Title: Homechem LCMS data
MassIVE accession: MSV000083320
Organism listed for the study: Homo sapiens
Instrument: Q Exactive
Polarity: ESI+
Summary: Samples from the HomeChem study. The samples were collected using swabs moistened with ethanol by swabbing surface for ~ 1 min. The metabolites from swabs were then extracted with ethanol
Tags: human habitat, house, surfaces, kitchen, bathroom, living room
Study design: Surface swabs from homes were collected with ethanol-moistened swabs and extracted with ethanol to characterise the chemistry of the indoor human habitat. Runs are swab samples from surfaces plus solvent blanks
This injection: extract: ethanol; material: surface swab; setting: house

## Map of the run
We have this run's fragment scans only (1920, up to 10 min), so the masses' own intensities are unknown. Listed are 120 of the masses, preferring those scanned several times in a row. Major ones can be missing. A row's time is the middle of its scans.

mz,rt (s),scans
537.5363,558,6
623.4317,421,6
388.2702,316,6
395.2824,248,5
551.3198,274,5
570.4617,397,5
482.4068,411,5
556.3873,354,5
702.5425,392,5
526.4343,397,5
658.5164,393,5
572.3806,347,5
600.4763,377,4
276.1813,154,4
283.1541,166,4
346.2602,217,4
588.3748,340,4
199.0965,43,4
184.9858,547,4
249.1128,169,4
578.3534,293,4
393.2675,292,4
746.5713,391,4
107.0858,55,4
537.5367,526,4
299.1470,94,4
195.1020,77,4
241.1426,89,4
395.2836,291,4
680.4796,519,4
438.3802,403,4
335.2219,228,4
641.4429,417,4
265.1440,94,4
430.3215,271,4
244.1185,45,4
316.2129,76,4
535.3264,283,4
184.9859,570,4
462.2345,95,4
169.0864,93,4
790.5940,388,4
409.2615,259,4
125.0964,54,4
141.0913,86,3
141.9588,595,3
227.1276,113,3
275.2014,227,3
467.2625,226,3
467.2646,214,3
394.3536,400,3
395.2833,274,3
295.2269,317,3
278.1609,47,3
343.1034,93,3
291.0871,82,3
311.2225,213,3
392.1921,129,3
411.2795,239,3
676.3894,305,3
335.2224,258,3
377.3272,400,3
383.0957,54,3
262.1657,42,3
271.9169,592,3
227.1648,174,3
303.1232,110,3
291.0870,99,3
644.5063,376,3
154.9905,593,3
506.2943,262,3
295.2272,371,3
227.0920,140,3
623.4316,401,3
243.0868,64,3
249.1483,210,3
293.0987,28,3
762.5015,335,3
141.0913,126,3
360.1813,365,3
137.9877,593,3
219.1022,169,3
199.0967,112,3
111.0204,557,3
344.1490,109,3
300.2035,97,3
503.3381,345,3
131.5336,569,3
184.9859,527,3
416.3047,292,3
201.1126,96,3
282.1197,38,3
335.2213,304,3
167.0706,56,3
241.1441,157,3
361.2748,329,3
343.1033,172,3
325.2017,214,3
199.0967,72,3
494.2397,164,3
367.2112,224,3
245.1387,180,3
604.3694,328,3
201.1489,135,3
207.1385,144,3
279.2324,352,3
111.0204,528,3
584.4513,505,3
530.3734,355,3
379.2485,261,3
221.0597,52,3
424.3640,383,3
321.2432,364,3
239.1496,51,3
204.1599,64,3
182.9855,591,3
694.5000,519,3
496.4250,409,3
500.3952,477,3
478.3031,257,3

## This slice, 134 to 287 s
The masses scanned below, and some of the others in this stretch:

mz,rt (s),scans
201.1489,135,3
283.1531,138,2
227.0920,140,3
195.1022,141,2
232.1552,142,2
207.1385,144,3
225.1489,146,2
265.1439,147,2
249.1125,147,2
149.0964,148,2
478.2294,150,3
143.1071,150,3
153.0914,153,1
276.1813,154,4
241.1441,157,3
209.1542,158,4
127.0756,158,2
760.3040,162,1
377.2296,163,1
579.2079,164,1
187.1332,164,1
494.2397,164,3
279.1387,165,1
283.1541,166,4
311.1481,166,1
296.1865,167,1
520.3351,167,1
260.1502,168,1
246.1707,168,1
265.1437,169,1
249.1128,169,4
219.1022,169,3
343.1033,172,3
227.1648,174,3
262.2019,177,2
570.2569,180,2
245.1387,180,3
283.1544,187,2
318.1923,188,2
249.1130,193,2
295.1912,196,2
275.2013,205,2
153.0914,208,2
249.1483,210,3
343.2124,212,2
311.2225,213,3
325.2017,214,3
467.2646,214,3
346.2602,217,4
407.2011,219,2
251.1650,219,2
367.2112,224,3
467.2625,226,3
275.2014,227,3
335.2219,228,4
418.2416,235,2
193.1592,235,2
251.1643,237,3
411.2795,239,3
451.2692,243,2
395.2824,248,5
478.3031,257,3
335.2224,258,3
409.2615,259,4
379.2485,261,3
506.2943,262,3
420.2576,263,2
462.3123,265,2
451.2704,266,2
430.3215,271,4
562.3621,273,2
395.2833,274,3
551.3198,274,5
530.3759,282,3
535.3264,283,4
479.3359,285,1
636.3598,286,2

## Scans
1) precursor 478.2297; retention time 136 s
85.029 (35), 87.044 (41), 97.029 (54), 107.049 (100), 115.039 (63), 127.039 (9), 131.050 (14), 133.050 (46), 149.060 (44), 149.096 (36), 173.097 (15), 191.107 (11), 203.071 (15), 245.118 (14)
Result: Level 2: C21H32O11 | [M+NH4]+ | CC(CCc1ccc(O)cc1)OC1OC(COC2OCC(O)(CO)C2O)C(O)C(O)C1O No standard was run, so an isomer is possible. (Fatty Acyls).
Fragment ions:
- 85.029 C4H5O2+
- 87.044 C4H7O2+
- 97.029 C5H5O2+
- 107.049 C7H7O+
- 115.039 C5H7O3+
- 127.039 C6H7O3+
- 131.050 C9H7O+
- 133.050 C5H9O4+
- 149.060 C9H9O2+
- 149.096 C10H13O+
- 173.097 C12H13O+
- 191.107 C12H15O2+
- 203.071 C12H11O3+
- 245.118 C15H17O3+

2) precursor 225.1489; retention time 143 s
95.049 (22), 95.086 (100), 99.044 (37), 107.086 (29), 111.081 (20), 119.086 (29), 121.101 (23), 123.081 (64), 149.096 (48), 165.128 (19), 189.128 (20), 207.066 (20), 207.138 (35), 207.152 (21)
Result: C13H21O3+; most likely C13H20O3 as [M+H]+. No structure assigned.
Fragment ions:
- 95.049 C6H7O+
- 95.086 C7H11+
- 99.044 C5H7O2+
- 107.086 C8H11+
- 111.081 C7H11O+
- 119.086 C9H11+
- 149.096 C10H13O+ loss of C3H8O2
- 165.128 C11H17O+ loss of C2H4O2
- 189.128 C13H17O+ loss of 2 H2O
- 207.138 C13H19O2+ loss of H2O

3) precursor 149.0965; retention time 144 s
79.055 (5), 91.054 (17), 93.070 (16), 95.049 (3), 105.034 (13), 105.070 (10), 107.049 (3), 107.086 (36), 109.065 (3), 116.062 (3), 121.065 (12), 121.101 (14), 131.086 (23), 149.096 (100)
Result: Composition C10H13O+; not identified further.
Fragment ions:
- 79.055 C6H7+ loss of C4H6O
- 91.054 C7H7+ loss of C3H6O
- 93.070 C7H9+ loss of C3H4O
- 95.049 C6H7O+ loss of C4H6
- 105.034 C7H5O+ loss of C3H8
- 105.070 C8H9+ loss of C2H4O
- 107.049 C7H7O+ loss of C3H6
- 107.086 C8H11+ loss of C2H2O
- 109.065 C7H9O+ loss of C3H4
- 121.065 C8H9O+ loss of C2H4
- 131.086 C10H11+ loss of H2O
- 149.096 precursor

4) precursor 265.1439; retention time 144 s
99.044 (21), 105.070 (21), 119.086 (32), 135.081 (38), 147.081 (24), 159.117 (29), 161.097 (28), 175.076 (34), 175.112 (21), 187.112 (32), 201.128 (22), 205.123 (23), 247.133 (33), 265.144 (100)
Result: Composition C15H21O4+; not identified further.
Fragment ions:
- 99.044 C5H7O2+
- 105.070 C8H9+
- 119.086 C9H11+
- 147.081 C10H11O+
- 159.117 C12H15+
- 161.097 C11H13O+
- 175.076 C11H11O2+ loss of C4H10O2
- 175.112 C12H15O+ loss of C3H6O3
- 187.112 C13H15O+ loss of C2H6O3
- 201.128 C14H17O+ loss of CH2O2 + H2O
- 205.123 C13H17O2+ loss of C2H4O2
- 247.133 C15H19O3+ loss of H2O
- 265.144 precursor

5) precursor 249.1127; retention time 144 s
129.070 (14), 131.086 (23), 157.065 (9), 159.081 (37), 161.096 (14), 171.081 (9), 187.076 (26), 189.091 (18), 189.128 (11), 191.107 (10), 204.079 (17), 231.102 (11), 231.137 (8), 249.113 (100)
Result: Composition C14H17O4+; not identified further.
Fragment ions:
- 129.070 C10H9+
- 131.086 C10H11+
- 157.065 C11H9O+ loss of C3H8O3
- 159.081 C11H11O+ loss of C3H6O3
- 161.096 C11H13O+ loss of C3H4O3
- 171.081 C12H11O+ loss of C2H6O3
- 187.076 C12H11O2+ loss of C2H6O2
- 189.091 C12H13O2+ loss of C2H4O2
- 191.107 C12H15O2+ loss of C2H2O2
- 204.079 C12H12O3+•
- 231.102 C14H15O3+ loss of H2O
- 249.113 precursor

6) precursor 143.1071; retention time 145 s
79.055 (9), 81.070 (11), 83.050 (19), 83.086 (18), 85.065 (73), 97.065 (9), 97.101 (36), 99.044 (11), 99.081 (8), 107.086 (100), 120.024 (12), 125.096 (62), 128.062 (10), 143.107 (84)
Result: Composition C8H15O2+; not identified further.
Fragment ions:
- 79.055 C6H7+
- 81.070 C6H9+ loss of C2H6O2
- 83.050 C5H7O+ loss of C3H8O
- 83.086 C6H11+ loss of C2H4O2
- 85.065 C5H9O+ loss of C3H6O
- 97.065 C6H9O+ loss of C2H6O
- 97.101 C7H13+ loss of CH2O2
- 99.044 C5H7O2+ loss of C3H8
- 99.081 C6H11O+ loss of C2H4O
- 107.086 C8H11+ loss of 2 H2O
- 143.107 precursor

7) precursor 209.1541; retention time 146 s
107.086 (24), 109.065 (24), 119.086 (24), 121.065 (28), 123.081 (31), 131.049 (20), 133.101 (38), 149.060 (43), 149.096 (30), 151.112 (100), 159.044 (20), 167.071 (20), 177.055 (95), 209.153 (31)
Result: Composition C13H21O2+; not identified further.
Fragment ions:
- 107.086 C8H11+
- 109.065 C7H9O+
- 119.086 C9H11+ loss of C4H10O2
- 121.065 C8H9O+ loss of C5H12O
- 149.096 C10H13O+ loss of C3H8O
- 151.112 C10H15O+ loss of C3H6O
- 209.153 precursor

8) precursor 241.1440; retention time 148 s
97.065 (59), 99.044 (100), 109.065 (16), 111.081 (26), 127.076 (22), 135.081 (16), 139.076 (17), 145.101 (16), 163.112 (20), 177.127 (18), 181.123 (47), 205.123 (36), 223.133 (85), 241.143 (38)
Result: Composition C13H21O4+; not identified further.
Fragment ions:
- 97.065 C6H9O+
- 99.044 C5H7O2+
- 109.065 C7H9O+
- 111.081 C7H11O+
- 127.076 C7H11O2+
- 139.076 C8H11O2+
- 145.101 C11H13+
- 163.112 C11H15O+ loss of C2H6O3
- 177.127 C12H17O+ loss of CH2O2 + H2O
- 181.123 C11H17O2+ loss of C2H4O2
- 205.123 C13H17O2+ loss of 2 H2O
- 223.133 C13H19O3+ loss of H2O
- 241.143 precursor

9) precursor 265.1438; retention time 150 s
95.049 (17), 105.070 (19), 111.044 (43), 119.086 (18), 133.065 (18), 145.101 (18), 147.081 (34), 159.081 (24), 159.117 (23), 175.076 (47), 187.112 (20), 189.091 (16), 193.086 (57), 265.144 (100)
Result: Composition C15H21O4+; not identified further.
Fragment ions:
- 95.049 C6H7O+
- 105.070 C8H9+
- 111.044 C6H7O2+
- 119.086 C9H11+
- 133.065 C9H9O+
- 145.101 C11H13+
- 147.081 C10H11O+
- 159.081 C11H11O+
- 159.117 C12H15+
- 175.076 C11H11O2+ loss of C4H10O2
- 187.112 C13H15O+ loss of C2H6O3
- 189.091 C12H13O2+ loss of C3H8O2
- 193.086 C11H13O3+ loss of C4H8O
- 265.144 precursor

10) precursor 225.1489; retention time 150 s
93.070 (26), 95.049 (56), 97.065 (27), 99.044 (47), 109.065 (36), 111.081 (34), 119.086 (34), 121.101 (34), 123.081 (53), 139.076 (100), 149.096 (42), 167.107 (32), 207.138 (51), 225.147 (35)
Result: C13H21O3+; most likely C13H20O3 as [M+H]+. No structure assigned.
Fragment ions:
- 93.070 C7H9+
- 95.049 C6H7O+
- 97.065 C6H9O+
- 99.044 C5H7O2+
- 109.065 C7H9O+
- 111.081 C7H11O+
- 119.086 C9H11+
- 139.076 C8H11O2+ loss of C5H10O
- 149.096 C10H13O+ loss of C3H8O2
- 167.107 C10H15O2+ loss of C3H6O
- 207.138 C13H19O2+ loss of H2O
- 225.147 precursor

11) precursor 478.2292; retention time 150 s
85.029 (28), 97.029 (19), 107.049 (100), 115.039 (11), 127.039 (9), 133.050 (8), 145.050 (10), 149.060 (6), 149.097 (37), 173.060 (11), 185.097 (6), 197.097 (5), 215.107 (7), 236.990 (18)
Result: C21H36NO11+; most likely C21H32O11 as [M+NH4]+. No structure assigned. Likely class: Fatty Acyls.
Structure candidates for C21H32O11 [M+NH4]+, most likely first:
- CC(CCc1ccc(O)cc1)OC1OC(COC2OC(CO)C(O)C2O)C(O)C(O)C1O (0.20)
- CC(CCc1ccc(O)cc1)OC1OC(COC2OCC(O)(CO)C2O)C(O)C(O)C1O (0.08)
- CC(CCc1ccc(O)cc1)OC1OC(COC2OCC(O)C(O)C2O)C(O)C(O)C1O (0.07)
- none of these (0.65)
Fragment ions:
- 85.029 C4H5O2+
- 97.029 C5H5O2+
- 107.049 C7H7O+
- 115.039 C5H7O3+
- 127.039 C6H7O3+
- 133.050 C5H9O4+
- 145.050 C6H9O4+
- 149.060 C9H9O2+
- 149.097 C10H13O+
- 173.060 C11H9O2+
- 185.097 C13H13O+
- 197.097 C14H13O+
- 215.107 C14H15O2+

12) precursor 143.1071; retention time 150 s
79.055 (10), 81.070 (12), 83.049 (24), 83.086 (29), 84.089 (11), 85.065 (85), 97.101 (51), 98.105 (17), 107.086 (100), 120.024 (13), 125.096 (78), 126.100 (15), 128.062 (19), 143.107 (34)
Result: C8H15O2+; most likely C8H14O2 as [M+H]+. No structure assigned.
Fragment ions:
- 79.055 C6H7+
- 81.070 C6H9+ loss of C2H6O2
- 83.049 C5H7O+ loss of C3H8O
- 83.086 C6H11+ loss of C2H4O2
- 85.065 C5H9O+ loss of C3H6O
- 97.101 C7H13+ loss of CH2O2
- 107.086 C8H11+ loss of 2 H2O
- 143.107 precursor

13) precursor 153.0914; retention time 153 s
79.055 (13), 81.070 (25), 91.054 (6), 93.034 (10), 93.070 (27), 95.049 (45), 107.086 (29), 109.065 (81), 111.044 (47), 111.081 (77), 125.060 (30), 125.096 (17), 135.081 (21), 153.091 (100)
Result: Composition C9H13O2+; not identified further.
Fragment ions:
- 79.055 C6H7+ loss of C3H6O2
- 81.070 C6H9+ loss of C3H4O2
- 91.054 C7H7+ loss of C2H6O2
- 93.034 C6H5O+ loss of C3H8O
- 93.070 C7H9+ loss of C2H4O2
- 95.049 C6H7O+ loss of C3H6O
- 107.086 C8H11+ loss of CH2O2
- 109.065 C7H9O+ loss of C2H4O
- 111.044 C6H7O2+ loss of C3H6
- 111.081 C7H11O+ loss of C2H2O
- 125.060 C7H9O2+ loss of C2H4
- 153.091 precursor

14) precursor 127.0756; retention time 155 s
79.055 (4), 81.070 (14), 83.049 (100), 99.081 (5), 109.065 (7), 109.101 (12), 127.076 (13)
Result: Composition C7H11O2+; not identified further.
Fragment ions:
- 81.070 C6H9+ loss of CH2O2
- 83.049 C5H7O+ loss of C2H4O
- 99.081 C6H11O+ loss of CO
- 109.065 C7H9O+ loss of H2O
- 127.076 precursor

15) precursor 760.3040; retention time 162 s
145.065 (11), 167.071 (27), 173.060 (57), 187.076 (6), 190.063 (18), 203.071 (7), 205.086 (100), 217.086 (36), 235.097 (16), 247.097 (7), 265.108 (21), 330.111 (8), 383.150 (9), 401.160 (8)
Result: [M+NH4]+ of Eleutheroside E (C34H46O18); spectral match. COc1cc(C2OCC3C(c4cc(OC)c(OC5OC(CO)C(O)C(O)C5O)c(OC)c4)OCC23)cc(OC)c1OC1OC(CO)C(O)C(O)C1O Regioisomers cannot be ruled out by MS2. (Lignans, neolignans and related compounds > Lignan glycosides).
Fragment ions:
- 167.071 C9H11O3+
- 173.060 C11H9O2+
- 190.063 C11H10O3+•
- 203.071 C12H11O3+
- 205.086 C12H13O3+
- 217.086 C13H13O3+
- 235.097 C13H15O4+
- 247.097 C14H15O4+
- 265.108 C14H17O5+
- 383.150 C22H23O6+
- 401.160 C22H25O7+

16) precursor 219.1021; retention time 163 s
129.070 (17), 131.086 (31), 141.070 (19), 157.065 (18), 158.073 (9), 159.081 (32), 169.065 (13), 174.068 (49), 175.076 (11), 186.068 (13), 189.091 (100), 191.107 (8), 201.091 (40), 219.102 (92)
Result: Composition C13H15O3+; not identified further.
Fragment ions:
- 129.070 C10H9+ loss of C3H6O3
- 131.086 C10H11+ loss of C3H4O3
- 141.070 C11H9+ loss of C2H6O3
- 157.065 C11H9O+ loss of C2H6O2
- 159.081 C11H11O+ loss of C2H4O2
- 169.065 C12H9O+
- 174.068 C11H10O2+•
- 175.076 C11H11O2+ loss of C2H4O
- 186.068 C12H10O2+•
- 189.091 C12H13O2+ loss of CH2O
- 191.107 C12H15O2+ loss of CO
- 201.091 C13H13O2+ loss of H2O
- 219.102 precursor

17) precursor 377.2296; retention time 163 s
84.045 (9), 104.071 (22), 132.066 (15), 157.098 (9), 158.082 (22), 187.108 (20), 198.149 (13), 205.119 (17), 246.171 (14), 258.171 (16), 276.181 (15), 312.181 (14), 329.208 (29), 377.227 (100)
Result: Formula C17H32N2O7 ([M+H]+), rings plus double bonds: 3. No structure assigned.
Fragment ions:
- 84.045 C4H6NO+
- 104.071 C4H10NO2+
- 132.066 C5H10NO3+
- 157.098 C7H13N2O2+
- 158.082 C7H12NO3+
- 187.108 C8H15N2O3+
- 198.149 C11H20NO2+
- 205.119 C8H17N2O4+
- 246.171 C12H24NO4+
- 258.171 C13H24NO4+
- 276.181 C13H26NO5+
- 312.181 C16H26NO5+
- 329.208 C16H29N2O5+ loss of CH4O2
- 377.227 precursor

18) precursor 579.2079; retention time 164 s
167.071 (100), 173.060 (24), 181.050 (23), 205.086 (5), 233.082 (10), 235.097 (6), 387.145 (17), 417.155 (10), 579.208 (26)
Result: Composition C28H35O13+; not identified further. Likely class: Lignan glycosides.
Fragment ions:
- 167.071 C9H11O3+
- 173.060 C11H9O2+
- 181.050 C9H9O4+
- 205.086 C12H13O3+
- 233.082 C13H13O4+
- 235.097 C13H15O4+
- 387.145 C21H23O7+
- 417.155 C22H25O8+
- 579.208 precursor

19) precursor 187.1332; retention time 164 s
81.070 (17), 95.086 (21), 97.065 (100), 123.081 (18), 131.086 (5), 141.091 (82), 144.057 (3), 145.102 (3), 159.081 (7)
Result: C10H19O3+; most likely C10H18O3 as [M+H]+. No structure assigned.
Structure candidates for C10H18O3 [M+H]+, most likely first:
- ethyl 3-(oxan-3-yl)propanoate, CCOC(=O)CCC1CCCOC1 (0.09)
- ethyl 2-(2-methyloxan-4-yl)acetate, CCOC(=O)CC1CCOC(C)C1 (0.04)
- none of these (0.87)
Fragment ions:
- 81.070 C6H9+
- 95.086 C7H11+ loss of C3H8O3
- 97.065 C6H9O+ loss of C4H10O2
- 141.091 C8H13O2+ loss of C2H6O

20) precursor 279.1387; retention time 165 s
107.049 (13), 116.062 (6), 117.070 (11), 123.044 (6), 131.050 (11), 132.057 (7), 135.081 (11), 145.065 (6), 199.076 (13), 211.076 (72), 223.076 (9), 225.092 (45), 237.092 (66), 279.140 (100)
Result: Composition C19H19O2+; not identified further.
Fragment ions:
- 107.049 C7H7O+
- 117.070 C9H9+
- 123.044 C7H7O2+
- 131.050 C9H7O+
- 145.065 C10H9O+
- 199.076 C13H11O2+ loss of C6H8
- 211.076 C14H11O2+ loss of C5H8
- 223.076 C15H11O2+ loss of C4H8
- 225.092 C15H13O2+ loss of C4H6
- 237.092 C16H13O2+ loss of C3H6
- 279.140 precursor

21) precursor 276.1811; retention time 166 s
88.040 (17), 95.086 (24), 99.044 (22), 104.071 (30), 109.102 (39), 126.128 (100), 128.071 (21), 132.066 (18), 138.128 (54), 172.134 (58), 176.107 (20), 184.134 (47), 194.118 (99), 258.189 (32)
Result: Tentative composition C13H26NO5+.
Fragment ions:
- 88.040 C3H6NO2+
- 95.086 C7H11+
- 99.044 C5H7O2+
- 104.071 C4H10NO2+
- 109.102 C8H13+
- 126.128 C8H16N+
- 128.071 C6H10NO2+
- 132.066 C5H10NO3+
- 138.128 C9H16N+
- 172.134 C9H18NO2+
- 176.107 C11H14NO+
- 184.134 C10H18NO2+ loss of C3H8O3
- 194.118 C11H16NO2+

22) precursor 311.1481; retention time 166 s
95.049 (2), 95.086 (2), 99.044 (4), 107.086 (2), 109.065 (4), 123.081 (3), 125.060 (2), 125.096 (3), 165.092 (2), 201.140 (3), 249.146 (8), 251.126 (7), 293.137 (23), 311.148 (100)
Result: C14H24NaO6+; most likely C14H24O6 as [M+Na]+. No structure assigned.
Structure candidates for C14H24O6 [M+Na]+, most likely first:
- 3,10-dihydroxy-4,9-dimethyldodec-6-enedioic acid, CC(CC=CCC(C)C(O)CC(=O)O)C(O)CC(=O)O (0.27)
- none of these (0.73)
Fragment ions:
- 95.049 C6H7O+
- 95.086 C7H11+
- 99.044 C5H7O2+
- 107.086 C8H11+
- 109.065 C7H9O+
- 125.060 C7H9O2+
- 165.092 C10H13O2+
- 249.146 C13H22NaO3+ loss of CH2O3
- 251.126 C12H20NaO4+ loss of C2H4O2
- 293.137 C14H22NaO5+ loss of H2O
- 311.148 precursor

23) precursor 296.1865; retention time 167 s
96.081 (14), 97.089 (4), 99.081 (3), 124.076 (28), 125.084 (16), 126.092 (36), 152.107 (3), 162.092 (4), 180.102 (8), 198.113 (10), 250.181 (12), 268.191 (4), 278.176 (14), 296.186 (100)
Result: Composition C16H26NO4+; not identified further.
Fragment ions:
- 96.081 C6H10N+
- 99.081 C6H11O+
- 124.076 C7H10NO+
- 126.092 C7H12NO+
- 152.107 C9H14NO+
- 162.092 C10H12NO+
- 180.102 C10H14NO2+
- 198.113 C10H16NO3+ loss of C6H10O
- 250.181 C15H24NO2+ loss of CH2O2
- 268.191 C15H26NO3+ loss of CO
- 278.176 C16H24NO3+ loss of H2O
- 296.186 precursor

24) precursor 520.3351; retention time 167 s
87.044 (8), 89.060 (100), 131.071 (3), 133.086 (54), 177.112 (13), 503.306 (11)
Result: [M+NH4]+ of undecaethylene glycol (C22H46O12); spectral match. OCCOCCOCCOCCOCCOCCOCCOCCOCCOCCOCCO. Compound class: Organic oxygen compounds / Organooxygen compounds.
Fragment ions:
- 87.044 C4H7O2+
- 89.060 C4H9O2+ (*CCOCCO)
- 131.071 C6H11O3+
- 177.112 C8H17O4+ (*CCOCCOCCOCCO)
- 503.306 C22H47O12+ loss of NH3

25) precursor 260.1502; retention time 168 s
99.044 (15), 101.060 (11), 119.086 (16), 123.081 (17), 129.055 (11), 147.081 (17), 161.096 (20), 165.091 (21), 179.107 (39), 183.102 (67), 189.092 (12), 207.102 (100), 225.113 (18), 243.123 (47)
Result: C12H22NO5+; most likely C12H18O5 as [M+NH4]+. No structure assigned.
Structure candidates for C12H18O5 [M+NH4]+, most likely first:
- O=C(O)CC1CCC2OC3CC2(CCC3O)O1 (0.09)
- 8-hydroxy-2,7-dimethyldeca-2,4-dienedioic acid, CC(=CC=CCC(C)C(O)CC(=O)O)C(=O)O (0.04)
- none of these (0.87)
Fragment ions:
- 99.044 C5H7O2+
- 101.060 C5H9O2+
- 119.086 C9H11+
- 129.055 C6H9O3+
- 147.081 C10H11O+
- 161.096 C11H13O+
- 165.091 C10H13O2+
- 179.107 C11H15O2+
- 183.102 C10H15O3+ loss of C2H7NO2
- 189.092 C12H13O2+
- 207.102 C12H15O3+ loss of 2 H2O + NH3
- 225.113 C12H17O4+ loss of H2O + NH3
- 243.123 C12H19O5+ loss of NH3

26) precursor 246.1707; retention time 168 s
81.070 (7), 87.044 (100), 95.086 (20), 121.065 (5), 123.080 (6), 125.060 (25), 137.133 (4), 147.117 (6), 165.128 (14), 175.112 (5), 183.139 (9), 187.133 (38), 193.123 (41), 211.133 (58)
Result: Composition C12H24NO4+; not identified further.
Fragment ions:
- 81.070 C6H9+
- 87.044 C4H7O2+
- 95.086 C7H11+
- 121.065 C8H9O+
- 125.060 C7H9O2+
- 137.133 C10H17+
- 147.117 C11H15+
- 165.128 C11H17O+
- 175.112 C12H15O+
- 183.139 C11H19O2+ loss of CH5NO2
- 187.133 C10H19O3+ loss of C2H5NO
- 193.123 C12H17O2+ loss of 2 H2O + NH3
- 211.133 C12H19O3+ loss of H2O + NH3

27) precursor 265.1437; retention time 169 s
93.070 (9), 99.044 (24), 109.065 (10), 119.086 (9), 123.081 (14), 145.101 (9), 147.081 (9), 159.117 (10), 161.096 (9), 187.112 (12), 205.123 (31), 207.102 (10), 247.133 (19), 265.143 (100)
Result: Composition C15H21O4+; not identified further.
Fragment ions:
- 93.070 C7H9+
- 99.044 C5H7O2+
- 109.065 C7H9O+
- 119.086 C9H11+
- 145.101 C11H13+
- 147.081 C10H11O+
- 159.117 C12H15+
- 161.096 C11H13O+
- 187.112 C13H15O+ loss of C2H6O3
- 205.123 C13H17O2+ loss of C2H4O2
- 207.102 C12H15O3+ loss of C3H6O
- 247.133 C15H19O3+ loss of H2O
- 265.143 precursor

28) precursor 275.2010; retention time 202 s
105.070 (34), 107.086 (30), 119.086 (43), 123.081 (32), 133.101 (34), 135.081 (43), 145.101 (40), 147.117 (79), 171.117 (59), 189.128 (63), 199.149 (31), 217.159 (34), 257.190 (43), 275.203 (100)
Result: [M+H]+ of C18H26O2. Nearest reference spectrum Nandrolone, C1=C2CCC3C(CCC4(C)C(O)CCC34)C2CCC1=O; the fit is partial, so an isomer is as likely. The isomer (5alpha)-Estrane-3,17-dione (CC12CCC3C4CCC(=O)CC4CCC3C1CCC2=O) fits about as well. (Steroids and steroid derivatives).
Fragment ions:
- 105.070 C8H9+
- 107.086 C8H11+
- 119.086 C9H11+
- 145.101 C11H13+
- 147.117 C11H15+
- 171.117 C13H15+
- 199.149 C15H19+ loss of C3H8O2
- 257.190 C18H25O+ loss of H2O
- 275.203 precursor

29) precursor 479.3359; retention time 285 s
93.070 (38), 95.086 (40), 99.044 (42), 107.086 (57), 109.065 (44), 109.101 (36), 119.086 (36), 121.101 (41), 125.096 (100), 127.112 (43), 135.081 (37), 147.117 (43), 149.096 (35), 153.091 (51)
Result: Tentative composition C28H47O6+.
Fragment ions:
- 93.070 C7H9+
- 95.086 C7H11+
- 99.044 C5H7O2+
- 107.086 C8H11+
- 109.065 C7H9O+
- 109.101 C8H13+
- 119.086 C9H11+
- 127.112 C8H15O+
- 147.117 C11H15+
- 149.096 C10H13O+
- 153.091 C9H13O2+

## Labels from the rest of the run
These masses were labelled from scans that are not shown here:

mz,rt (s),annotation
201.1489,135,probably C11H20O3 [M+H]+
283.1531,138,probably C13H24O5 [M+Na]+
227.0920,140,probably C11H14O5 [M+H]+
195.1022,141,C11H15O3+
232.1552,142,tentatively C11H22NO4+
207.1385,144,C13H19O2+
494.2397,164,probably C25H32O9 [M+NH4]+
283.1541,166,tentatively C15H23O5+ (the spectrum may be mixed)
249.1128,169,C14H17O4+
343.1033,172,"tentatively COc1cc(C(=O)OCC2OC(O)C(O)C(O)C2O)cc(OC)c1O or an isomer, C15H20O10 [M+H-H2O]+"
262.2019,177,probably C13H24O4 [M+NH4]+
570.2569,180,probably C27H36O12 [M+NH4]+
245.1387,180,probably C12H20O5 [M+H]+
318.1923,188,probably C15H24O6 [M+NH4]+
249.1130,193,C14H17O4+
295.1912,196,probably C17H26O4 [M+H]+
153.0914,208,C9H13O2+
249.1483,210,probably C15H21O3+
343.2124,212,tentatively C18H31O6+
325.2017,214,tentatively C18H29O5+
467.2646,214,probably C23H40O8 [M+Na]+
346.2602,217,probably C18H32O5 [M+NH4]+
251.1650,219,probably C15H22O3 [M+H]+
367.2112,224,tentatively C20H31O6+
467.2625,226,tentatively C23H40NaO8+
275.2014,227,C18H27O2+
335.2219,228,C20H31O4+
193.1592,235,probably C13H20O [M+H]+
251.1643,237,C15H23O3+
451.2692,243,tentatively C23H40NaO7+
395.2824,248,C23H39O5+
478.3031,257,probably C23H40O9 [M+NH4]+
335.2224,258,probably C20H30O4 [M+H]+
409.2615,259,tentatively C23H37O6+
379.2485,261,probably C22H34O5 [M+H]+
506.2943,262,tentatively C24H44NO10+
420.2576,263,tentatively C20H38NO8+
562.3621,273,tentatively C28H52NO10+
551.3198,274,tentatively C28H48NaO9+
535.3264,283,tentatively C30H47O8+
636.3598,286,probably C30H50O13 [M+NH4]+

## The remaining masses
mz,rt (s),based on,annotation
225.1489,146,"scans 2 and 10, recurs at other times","probably C13H20O3 [M+H]+ (perhaps background, or a peak's tail)"
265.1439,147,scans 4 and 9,C15H21O4+
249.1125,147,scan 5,C14H17O4+
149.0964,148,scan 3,C10H13O+
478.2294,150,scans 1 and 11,"putatively CC(CCc1ccc(O)cc1)OC1OC(COC2OCC(O)(CO)C2O)C(O)C(O)C1O or an isomer, C21H32O11 [M+NH4]+"
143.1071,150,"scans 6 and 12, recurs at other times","probably C8H14O2 [M+H]+ (perhaps background, or a peak's tail)"
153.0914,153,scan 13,C9H13O2+
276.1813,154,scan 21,tentatively C13H26NO5+
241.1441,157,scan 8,C13H21O4+
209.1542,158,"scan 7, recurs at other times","C13H21O2+ (perhaps background, or a peak's tail)"
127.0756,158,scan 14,C7H11O2+
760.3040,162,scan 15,"putatively Eleutheroside E or an isomer, C34H46O18 [M+NH4]+"
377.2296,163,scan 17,probably C17H32N2O7 [M+H]+
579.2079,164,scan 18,C28H35O13+
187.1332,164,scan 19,probably C10H18O3 [M+H]+
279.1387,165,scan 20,C19H19O2+
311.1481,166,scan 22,probably C14H24O6 [M+Na]+
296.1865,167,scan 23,C16H26NO4+
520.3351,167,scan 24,"putatively undecaethylene glycol, C22H46O12 [M+NH4]+, usually a lab contaminant"
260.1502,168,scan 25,probably C12H18O5 [M+NH4]+
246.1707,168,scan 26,C12H24NO4+
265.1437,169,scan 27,C15H21O4+
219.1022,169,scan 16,C13H15O3+
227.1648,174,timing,probably [M+H-H2O]+ of the molecule that gives 262.2019 (C13H24O4)
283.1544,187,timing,probably [M+H-H2O]+ of the molecule that gives 318.1923 (C15H24O6)
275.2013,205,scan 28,"tentatively Nandrolone or an isomer, C18H26O2 [M+H]+"
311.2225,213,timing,probably [M+H-H2O]+ of the molecule that gives 346.2602 (C18H32O5)
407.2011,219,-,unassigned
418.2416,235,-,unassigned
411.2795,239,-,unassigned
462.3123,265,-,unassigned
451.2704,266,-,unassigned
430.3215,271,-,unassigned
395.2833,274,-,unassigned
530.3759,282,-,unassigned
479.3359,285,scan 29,tentatively C28H47O6+

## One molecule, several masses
- At 177 s, 2 masses probably come from one molecule, C13H24O4: 262.2019 [M+NH4]+ and 227.1648 [M+H-H2O]+.
- At 188 s, 2 masses probably come from one molecule, C15H24O6: 318.1923 [M+NH4]+ and 283.1544 [M+H-H2O]+.
- At 217 s, 2 masses probably come from one molecule, C18H32O5: 346.2602 [M+NH4]+ and 311.2225 [M+H-H2O]+.